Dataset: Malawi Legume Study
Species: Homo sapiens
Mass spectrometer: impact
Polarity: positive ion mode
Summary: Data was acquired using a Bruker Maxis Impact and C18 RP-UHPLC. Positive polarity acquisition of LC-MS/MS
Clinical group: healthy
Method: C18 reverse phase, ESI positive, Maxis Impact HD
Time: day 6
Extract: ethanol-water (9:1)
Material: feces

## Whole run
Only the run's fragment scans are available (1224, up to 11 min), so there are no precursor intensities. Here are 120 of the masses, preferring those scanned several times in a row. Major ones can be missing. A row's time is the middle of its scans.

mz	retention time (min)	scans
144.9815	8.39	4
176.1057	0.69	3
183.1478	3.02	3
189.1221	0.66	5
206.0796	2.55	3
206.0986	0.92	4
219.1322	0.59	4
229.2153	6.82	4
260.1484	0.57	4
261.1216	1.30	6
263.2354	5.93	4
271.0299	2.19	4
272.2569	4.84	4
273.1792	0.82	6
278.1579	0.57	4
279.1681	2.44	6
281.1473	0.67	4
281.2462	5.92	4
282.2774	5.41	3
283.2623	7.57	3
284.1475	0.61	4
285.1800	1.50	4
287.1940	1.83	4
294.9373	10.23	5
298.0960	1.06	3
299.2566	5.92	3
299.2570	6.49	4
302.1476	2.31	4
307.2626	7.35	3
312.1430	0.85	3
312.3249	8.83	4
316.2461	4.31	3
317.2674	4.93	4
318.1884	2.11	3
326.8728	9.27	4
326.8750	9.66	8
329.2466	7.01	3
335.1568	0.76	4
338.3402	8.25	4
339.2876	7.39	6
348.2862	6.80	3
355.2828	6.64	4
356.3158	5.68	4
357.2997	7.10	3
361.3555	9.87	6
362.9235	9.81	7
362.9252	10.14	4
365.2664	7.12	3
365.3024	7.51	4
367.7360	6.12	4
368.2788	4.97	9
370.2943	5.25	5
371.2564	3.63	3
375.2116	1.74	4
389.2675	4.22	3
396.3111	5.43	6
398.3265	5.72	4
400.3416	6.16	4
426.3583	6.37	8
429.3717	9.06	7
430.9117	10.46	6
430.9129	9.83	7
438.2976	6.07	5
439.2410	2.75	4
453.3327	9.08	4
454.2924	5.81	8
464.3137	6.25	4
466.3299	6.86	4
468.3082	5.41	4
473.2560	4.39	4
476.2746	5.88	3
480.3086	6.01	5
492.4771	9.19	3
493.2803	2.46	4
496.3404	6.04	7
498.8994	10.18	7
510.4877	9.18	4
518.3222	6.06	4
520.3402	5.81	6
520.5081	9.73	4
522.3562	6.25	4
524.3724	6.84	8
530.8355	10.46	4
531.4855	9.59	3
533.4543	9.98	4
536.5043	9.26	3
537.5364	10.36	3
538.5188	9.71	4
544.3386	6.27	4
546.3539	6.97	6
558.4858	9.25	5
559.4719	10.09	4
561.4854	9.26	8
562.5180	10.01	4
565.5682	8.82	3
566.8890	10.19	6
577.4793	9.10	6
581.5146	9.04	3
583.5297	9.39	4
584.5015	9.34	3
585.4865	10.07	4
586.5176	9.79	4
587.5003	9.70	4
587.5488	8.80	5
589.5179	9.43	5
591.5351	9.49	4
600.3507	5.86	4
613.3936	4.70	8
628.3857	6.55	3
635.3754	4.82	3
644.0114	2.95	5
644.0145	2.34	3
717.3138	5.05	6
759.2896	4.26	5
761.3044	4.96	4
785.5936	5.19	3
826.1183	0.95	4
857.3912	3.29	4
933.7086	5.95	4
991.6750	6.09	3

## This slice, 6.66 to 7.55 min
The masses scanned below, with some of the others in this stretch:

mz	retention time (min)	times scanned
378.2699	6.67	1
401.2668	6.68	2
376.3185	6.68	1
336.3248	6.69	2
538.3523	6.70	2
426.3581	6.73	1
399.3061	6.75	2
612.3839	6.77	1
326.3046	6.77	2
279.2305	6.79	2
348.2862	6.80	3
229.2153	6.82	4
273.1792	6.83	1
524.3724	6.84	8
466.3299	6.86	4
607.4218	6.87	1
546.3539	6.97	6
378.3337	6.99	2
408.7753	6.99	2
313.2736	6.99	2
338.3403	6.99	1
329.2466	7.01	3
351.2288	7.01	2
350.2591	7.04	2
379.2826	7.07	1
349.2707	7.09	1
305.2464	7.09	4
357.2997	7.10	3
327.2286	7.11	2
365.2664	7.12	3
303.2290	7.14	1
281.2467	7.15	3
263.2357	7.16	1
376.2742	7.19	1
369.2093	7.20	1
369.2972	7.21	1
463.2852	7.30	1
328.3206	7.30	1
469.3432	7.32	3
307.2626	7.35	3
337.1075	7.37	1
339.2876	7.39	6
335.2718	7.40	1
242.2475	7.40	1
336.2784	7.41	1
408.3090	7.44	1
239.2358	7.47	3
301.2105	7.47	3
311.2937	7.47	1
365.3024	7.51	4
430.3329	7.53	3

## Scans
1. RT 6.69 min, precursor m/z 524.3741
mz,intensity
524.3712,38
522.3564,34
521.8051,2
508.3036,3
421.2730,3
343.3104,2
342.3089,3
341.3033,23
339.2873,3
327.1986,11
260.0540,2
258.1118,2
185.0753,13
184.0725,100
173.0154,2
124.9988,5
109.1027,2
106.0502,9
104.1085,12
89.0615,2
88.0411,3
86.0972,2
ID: The ion is C26H55NO7P+. (p = 0.98). Likely class: Glycerophospholipids. This scan alone may not settle the call.
Peak assignments: 104.1085: C5H14NO+ | 106.0502: C3H8NO3+ | 124.9988: C2H6O4P+ | 184.0725: C5H15NO4P+ | 341.3033: C21H41O3+ loss of C5H14NO4P | 524.3712: C26H55NO7P+ precursor

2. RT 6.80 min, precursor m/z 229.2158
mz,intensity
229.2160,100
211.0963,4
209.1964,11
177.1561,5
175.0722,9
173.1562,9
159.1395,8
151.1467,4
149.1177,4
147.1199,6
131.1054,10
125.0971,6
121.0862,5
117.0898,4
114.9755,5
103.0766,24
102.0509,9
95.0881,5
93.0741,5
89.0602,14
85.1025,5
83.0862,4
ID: Ion C14H29O2+, likely [M+H]+ of C14H28O2; structure open. (p = 0.87). Likely class: Fatty Acyls.
Peak assignments: 83.0862: C6H11+ loss of C8H18O2 | 85.1025: C6H13+ loss of C8H16O2 | 103.0766: C5H11O2+ loss of C9H18 | 117.0898: C6H13O2+ loss of C8H16 | 125.0971: C8H13O+ | 131.1054: C7H15O2+ loss of C7H14 | 151.1467: C11H19+ | 159.1395: C9H19O2+ loss of C5H10 | 229.2160: C14H29O2+ precursor
Ranked candidates for C14H28O2 [M+H]+: 0.32 Ethyl dodecanoate, CCCCCCCCCCCC(=O)OCC | 0.06 Methyl tridecanoate, CCCCCCCCCCCCC(=O)OC | 0.05 Myristic acid, CCCCCCCCCCCCCC(=O)O | 0.57 none of these

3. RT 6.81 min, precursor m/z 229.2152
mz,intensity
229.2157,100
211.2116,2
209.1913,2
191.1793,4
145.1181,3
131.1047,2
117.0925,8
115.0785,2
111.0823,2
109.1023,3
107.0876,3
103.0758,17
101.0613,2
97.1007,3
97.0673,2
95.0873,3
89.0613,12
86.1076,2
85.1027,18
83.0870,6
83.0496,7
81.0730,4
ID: Ion C14H29O2+, likely [M+H]+ of C14H28O2; structure open. (p = 0.97). Likely class: Fatty Acyls.
Peak assignments: 83.0496: C5H7O+ | 83.0870: C6H11+ loss of C8H18O2 | 85.1027: C6H13+ loss of C8H16O2 | 97.1007: C7H13+ loss of C7H16O2 | 101.0613: C5H9O2+ loss of C9H20 | 103.0758: C5H11O2+ loss of C9H18 | 109.1023: C8H13+ | 117.0925: C6H13O2+ loss of C8H16 | 131.1047: C7H15O2+ loss of C7H14 | 229.2157: C14H29O2+ precursor

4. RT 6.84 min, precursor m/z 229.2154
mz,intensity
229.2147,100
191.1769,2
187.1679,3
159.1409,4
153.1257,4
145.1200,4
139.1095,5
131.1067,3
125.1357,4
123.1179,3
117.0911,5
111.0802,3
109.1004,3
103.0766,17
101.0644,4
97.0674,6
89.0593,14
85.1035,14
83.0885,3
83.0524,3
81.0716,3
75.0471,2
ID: The ion is C14H29O2+. This scan alone may not settle the call.

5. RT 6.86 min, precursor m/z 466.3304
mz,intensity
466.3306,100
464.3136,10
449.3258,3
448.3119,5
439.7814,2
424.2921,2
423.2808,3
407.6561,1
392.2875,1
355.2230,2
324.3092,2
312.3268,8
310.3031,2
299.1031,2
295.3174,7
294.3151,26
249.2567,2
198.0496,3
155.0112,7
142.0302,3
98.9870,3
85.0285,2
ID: A weak lead: LPE O-18:1, C23H48NO6P, [M+H]+. (p = 0.53).
Peak assignments: 85.0285: C4H5O2+ | 249.2567: C18H33+ | 294.3151: C20H40N+ loss of C3H9O6P | 312.3268: C20H42NO+ loss of C3H7O5P | 355.2230: C16H36O6P+ loss of C7H13N | 392.2875: C20H43NO4P+ loss of C3H6O2 | 466.3306: C23H49NO6P+ precursor

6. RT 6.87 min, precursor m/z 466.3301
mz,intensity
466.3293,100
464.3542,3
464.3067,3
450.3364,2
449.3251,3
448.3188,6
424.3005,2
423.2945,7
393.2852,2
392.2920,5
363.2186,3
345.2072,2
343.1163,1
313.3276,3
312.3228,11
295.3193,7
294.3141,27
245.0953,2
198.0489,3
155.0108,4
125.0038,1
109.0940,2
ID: A weak lead: LPE O-18:1, C23H48NO6P, [M+H]+. (p = 0.56).
Peak assignments: 294.3141: C20H40N+ loss of C3H9O6P | 312.3228: C20H42NO+ loss of C3H7O5P | 392.2920: C20H43NO4P+ loss of C3H6O2 | 448.3188: C23H47NO5P+ loss of H2O | 466.3293: C23H49NO6P+ precursor

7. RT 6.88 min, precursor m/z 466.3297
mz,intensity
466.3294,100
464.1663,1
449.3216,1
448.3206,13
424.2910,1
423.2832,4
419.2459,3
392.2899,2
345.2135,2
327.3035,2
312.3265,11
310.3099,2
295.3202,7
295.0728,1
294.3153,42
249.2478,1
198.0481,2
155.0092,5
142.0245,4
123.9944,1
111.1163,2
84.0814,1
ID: Ion C23H49NO6P+, likely [M+H]+ of C23H48NO6P; structure open. (p = 0.95). Likely class: Glycerophospholipids.
Peak assignments: 111.1163: C8H15+ | 142.0245: C2H9NO4P+ | 155.0092: C3H8O5P+ | 294.3153: C20H40N+ loss of C3H9O6P | 310.3099: C20H40NO+ loss of C3H9O5P | 312.3265: C20H42NO+ loss of C3H7O5P | 423.2832: C21H44O6P+ loss of C2H5N | 448.3206: C23H47NO5P+ loss of H2O | 466.3294: C23H49NO6P+ precursor

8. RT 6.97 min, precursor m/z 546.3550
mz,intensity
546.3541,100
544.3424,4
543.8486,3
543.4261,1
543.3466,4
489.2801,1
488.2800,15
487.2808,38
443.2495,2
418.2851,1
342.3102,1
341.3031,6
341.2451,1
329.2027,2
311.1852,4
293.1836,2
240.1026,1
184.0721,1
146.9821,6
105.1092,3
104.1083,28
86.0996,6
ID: A weak lead: LPC 18:0, C26H54NO7P, [M+Na]+. (p = 0.52).
Peak assignments: 104.1083: C5H14NO+ | 341.3031: C21H41O3+ | 443.2495: C21H41NaO6P+ loss of C5H13NO | 487.2808: C23H45NaO7P+ loss of C3H9N | 546.3541: C26H54NNaO7P+ precursor

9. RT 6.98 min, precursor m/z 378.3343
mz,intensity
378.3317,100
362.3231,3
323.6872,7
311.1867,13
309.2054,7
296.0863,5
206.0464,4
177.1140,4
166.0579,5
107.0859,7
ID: Tentative composition C22H45NNaO2+. Another ion of the same compound would help confirm this.

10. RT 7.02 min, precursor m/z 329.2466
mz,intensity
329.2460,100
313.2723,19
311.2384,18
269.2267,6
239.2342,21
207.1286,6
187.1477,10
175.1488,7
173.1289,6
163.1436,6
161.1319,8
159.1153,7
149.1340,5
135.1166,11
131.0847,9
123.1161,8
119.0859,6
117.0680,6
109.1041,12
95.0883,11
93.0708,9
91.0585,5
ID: The ion is C22H33O2+. (p = 1.00).
Peak assignments: 93.0708: C7H9+ | 117.0680: C9H9+ | 119.0859: C9H11+ | 123.1161: C9H15+ | 131.0847: C10H11+ loss of C12H22O2 | 135.1166: C10H15+ loss of C12H18O2 | 149.1340: C11H17+ loss of C11H16O2 | 159.1153: C12H15+ loss of C10H18O2 | 161.1319: C12H17+ loss of C10H16O2 | 175.1488: C13H19+ loss of C9H14O2 | 187.1477: C14H19+ loss of C8H14O2 | 269.2267: C20H29+ loss of C2H4O2 | 311.2384: C22H31O+ loss of H2O | 329.2460: C22H33O2+ precursor

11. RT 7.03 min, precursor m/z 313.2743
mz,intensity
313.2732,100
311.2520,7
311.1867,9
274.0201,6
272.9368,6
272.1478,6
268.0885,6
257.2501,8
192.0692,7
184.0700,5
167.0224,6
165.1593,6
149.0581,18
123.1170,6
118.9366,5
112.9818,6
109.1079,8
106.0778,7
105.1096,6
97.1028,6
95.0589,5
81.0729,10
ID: Tentative composition C19H37O3+. This scan alone may not settle the call.

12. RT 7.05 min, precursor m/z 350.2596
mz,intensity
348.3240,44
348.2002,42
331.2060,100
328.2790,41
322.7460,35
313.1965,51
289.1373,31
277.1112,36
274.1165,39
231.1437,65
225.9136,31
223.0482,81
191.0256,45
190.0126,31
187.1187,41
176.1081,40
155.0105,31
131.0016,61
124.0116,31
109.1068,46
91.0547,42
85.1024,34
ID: By mass alone: 85.1024 C6H13+.

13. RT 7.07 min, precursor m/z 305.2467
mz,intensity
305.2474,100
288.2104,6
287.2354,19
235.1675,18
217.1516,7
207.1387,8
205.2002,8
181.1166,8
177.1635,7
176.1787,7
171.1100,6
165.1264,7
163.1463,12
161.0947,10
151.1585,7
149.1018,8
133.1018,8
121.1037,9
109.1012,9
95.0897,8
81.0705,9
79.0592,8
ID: The ion is C20H33O2+.

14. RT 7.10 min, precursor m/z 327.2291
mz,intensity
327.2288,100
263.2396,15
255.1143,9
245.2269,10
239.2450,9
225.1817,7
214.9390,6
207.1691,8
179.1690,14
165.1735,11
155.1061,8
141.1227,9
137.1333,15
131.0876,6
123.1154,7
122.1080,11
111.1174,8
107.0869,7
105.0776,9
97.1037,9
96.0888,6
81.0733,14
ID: Tentative composition C20H32NaO2+. This scan alone may not settle the call.

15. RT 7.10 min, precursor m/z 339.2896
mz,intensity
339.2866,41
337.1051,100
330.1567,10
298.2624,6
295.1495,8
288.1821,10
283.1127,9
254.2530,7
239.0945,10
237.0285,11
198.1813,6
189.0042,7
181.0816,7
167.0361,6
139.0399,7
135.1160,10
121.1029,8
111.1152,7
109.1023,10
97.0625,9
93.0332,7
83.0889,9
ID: The ion is C21H39O3+. This scan alone may not settle the call. Much of the strong signal is not assigned to this ion.

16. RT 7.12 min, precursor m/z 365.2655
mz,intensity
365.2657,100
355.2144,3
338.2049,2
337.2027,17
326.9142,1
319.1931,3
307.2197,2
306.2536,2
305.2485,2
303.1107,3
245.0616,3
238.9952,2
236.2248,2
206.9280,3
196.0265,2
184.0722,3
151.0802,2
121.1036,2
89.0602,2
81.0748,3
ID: Tentative composition C22H37O4+. This scan alone may not settle the call.

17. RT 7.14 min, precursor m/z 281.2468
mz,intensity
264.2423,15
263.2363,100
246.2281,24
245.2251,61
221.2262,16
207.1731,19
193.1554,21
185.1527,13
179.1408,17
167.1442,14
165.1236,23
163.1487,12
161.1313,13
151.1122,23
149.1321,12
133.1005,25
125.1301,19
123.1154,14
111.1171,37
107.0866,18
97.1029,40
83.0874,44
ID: Ion C18H33O2+, likely [M+H]+ of C18H32O2; structure open. (p = 0.83). Likely class: Fatty Acyls.
Peak assignments: 97.1029: C7H13+ loss of C11H20O2 | 107.0866: C8H11+ loss of C10H22O2 | 111.1171: C8H15+ loss of C10H18O2 | 123.1154: C9H15+ loss of C9H18O2 | 133.1005: C10H13+ | 149.1321: C11H17+ loss of C7H16O2 | 151.1122: C10H15O+ loss of C8H18O | 163.1487: C12H19+ loss of C6H14O2 | 167.1442: C11H19O+ loss of C7H14O | 179.1408: C12H19O+ loss of C6H14O | 185.1527: C11H21O2+ loss of C7H12 | 207.1731: C14H23O+ loss of C4H10O | 221.2262: C16H29+ loss of C2H4O2 | 245.2251: C18H29+ loss of 2 H2O | 263.2363: C18H31O+ loss of H2O

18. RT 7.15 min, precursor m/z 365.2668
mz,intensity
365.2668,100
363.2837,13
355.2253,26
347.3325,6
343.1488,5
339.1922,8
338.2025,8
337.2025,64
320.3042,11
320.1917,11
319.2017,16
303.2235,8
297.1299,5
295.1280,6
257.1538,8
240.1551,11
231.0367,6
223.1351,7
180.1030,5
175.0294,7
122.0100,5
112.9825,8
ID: Tentative composition C22H37O4+. This scan alone may not settle the call. Much of the strong signal is not assigned to this ion.

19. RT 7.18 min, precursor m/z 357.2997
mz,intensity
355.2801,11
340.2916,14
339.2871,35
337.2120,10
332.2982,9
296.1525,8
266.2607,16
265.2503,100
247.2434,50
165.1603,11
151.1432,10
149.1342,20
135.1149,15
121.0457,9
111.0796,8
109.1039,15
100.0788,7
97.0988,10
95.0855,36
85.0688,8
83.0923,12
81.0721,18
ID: Ion C21H41O4+, likely [M+H]+ of C21H40O4; structure open. (p = 0.79).
Peak assignments: 95.0855: C7H11+ | 111.0796: C7H11O+ | 135.1149: C10H15+ | 247.2434: C18H31+ | 265.2503: C18H33O+ loss of C3H8O3 | 339.2871: C21H39O3+ loss of H2O

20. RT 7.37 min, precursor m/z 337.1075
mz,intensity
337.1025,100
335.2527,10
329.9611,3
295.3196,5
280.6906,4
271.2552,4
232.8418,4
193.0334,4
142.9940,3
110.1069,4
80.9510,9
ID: Tentative composition C18H18NaO5+. Another ion of the same compound would help confirm this.

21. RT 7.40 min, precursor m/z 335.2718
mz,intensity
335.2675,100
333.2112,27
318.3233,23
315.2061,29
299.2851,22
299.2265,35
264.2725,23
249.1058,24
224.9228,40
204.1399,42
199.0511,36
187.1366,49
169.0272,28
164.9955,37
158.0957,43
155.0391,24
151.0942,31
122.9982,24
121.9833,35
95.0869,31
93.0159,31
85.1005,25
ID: Tentative composition C20H35N2O2+. This scan alone may not settle the call.

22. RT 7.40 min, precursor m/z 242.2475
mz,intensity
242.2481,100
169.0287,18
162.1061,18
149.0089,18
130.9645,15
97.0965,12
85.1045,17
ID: Tentative composition C15H32NO+. This scan alone may not settle the call.

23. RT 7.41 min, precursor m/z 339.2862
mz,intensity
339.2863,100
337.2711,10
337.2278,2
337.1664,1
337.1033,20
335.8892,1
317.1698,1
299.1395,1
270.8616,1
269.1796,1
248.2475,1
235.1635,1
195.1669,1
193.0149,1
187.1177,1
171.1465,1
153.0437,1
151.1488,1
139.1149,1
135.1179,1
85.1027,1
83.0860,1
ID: Tentative composition C21H39O3+. This scan alone may not settle the call.

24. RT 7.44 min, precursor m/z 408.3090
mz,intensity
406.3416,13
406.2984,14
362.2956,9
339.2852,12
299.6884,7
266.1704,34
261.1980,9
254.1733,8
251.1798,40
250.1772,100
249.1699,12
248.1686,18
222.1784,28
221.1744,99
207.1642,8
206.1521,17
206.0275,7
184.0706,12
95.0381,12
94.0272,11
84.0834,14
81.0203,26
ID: Tentative composition C24H42NO4+. This scan alone may not settle the call. (p = 0.83).
Peak assignments: 94.0272: C5H4NO+ | 206.1521: C13H20NO+ | 221.1744: C11H25O4+ loss of C13H17N | 250.1772: C15H24NO2+ loss of C9H18O2 | 254.1733: C14H24NO3+ loss of C10H18O | 339.2852: C21H39O3+ loss of C3H3NO

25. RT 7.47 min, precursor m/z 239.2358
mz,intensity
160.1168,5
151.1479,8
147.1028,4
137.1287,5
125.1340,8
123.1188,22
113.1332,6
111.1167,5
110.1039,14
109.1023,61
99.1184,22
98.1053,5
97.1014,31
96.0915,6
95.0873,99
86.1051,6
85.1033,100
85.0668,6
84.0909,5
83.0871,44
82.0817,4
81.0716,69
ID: The ion is C16H31O+.

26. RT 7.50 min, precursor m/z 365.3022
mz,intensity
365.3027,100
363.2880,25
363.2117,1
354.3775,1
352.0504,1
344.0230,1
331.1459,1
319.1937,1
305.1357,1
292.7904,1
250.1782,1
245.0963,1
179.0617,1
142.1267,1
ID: Tentative composition C23H41O3+. This scan alone may not settle the call.

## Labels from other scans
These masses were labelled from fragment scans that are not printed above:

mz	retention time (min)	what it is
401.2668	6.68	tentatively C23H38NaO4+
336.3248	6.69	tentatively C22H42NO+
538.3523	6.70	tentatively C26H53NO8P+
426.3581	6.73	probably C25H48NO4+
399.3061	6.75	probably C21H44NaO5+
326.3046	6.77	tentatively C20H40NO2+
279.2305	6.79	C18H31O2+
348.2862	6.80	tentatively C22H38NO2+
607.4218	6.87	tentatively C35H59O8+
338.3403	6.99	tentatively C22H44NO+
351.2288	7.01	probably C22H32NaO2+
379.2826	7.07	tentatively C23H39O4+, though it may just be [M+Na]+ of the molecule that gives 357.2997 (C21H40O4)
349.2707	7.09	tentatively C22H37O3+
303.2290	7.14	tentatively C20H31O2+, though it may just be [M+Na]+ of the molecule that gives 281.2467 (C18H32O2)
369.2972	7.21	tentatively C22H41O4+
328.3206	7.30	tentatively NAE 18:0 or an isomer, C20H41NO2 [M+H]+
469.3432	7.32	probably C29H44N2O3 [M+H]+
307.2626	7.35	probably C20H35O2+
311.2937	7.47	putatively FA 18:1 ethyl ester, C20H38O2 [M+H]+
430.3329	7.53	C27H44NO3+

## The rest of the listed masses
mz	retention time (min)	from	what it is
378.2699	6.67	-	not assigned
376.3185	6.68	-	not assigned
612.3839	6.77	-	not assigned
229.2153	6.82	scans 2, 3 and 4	probably C14H28O2 [M+H]+
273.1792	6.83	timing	probably [M+2Na-H]+ of the molecule that gives 229.2153 (C14H28O2)
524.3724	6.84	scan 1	probably C26H55NO7P+
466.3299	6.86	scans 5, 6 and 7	tentatively LPE O-18:1, C23H48NO6P [M+H]+
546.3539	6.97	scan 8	tentatively LPC 18:0, C26H54NO7P [M+Na]+
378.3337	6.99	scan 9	tentatively C22H45NNaO2+
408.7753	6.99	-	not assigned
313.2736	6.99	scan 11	tentatively C19H37O3+
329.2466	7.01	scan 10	C22H33O2+
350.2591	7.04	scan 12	not assigned
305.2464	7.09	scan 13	probably C20H33O2+
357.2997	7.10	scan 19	probably C21H40O4 [M+H]+
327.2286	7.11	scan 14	tentatively C20H32NaO2+
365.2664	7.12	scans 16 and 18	tentatively C22H37O4+
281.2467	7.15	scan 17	probably C18H32O2 [M+H]+
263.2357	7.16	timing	probably [M+H-H2O]+ of the molecule that gives 281.2467 (C18H32O2)
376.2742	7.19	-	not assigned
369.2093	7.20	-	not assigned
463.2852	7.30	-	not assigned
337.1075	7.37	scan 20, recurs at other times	tentatively C18H18NaO5+ (perhaps background, or a peak's tail)
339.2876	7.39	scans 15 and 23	probably C21H39O3+ (the spectrum may be mixed)
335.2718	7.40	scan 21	tentatively C20H35N2O2+
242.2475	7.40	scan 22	tentatively C15H32NO+
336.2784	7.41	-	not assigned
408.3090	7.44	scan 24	tentatively C24H42NO4+
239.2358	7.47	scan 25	probably C16H31O+
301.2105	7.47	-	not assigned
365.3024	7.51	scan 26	tentatively C23H41O3+

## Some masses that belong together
- At 6.82 min, 2 masses probably come from one molecule, C14H28O2: 229.2153 [M+H]+ and 273.1792 [M+2Na-H]+.
- At 7.15 min, 2 masses probably come from one molecule, C18H32O2: 281.2467 [M+H]+ and 263.2357 [M+H-H2O]+.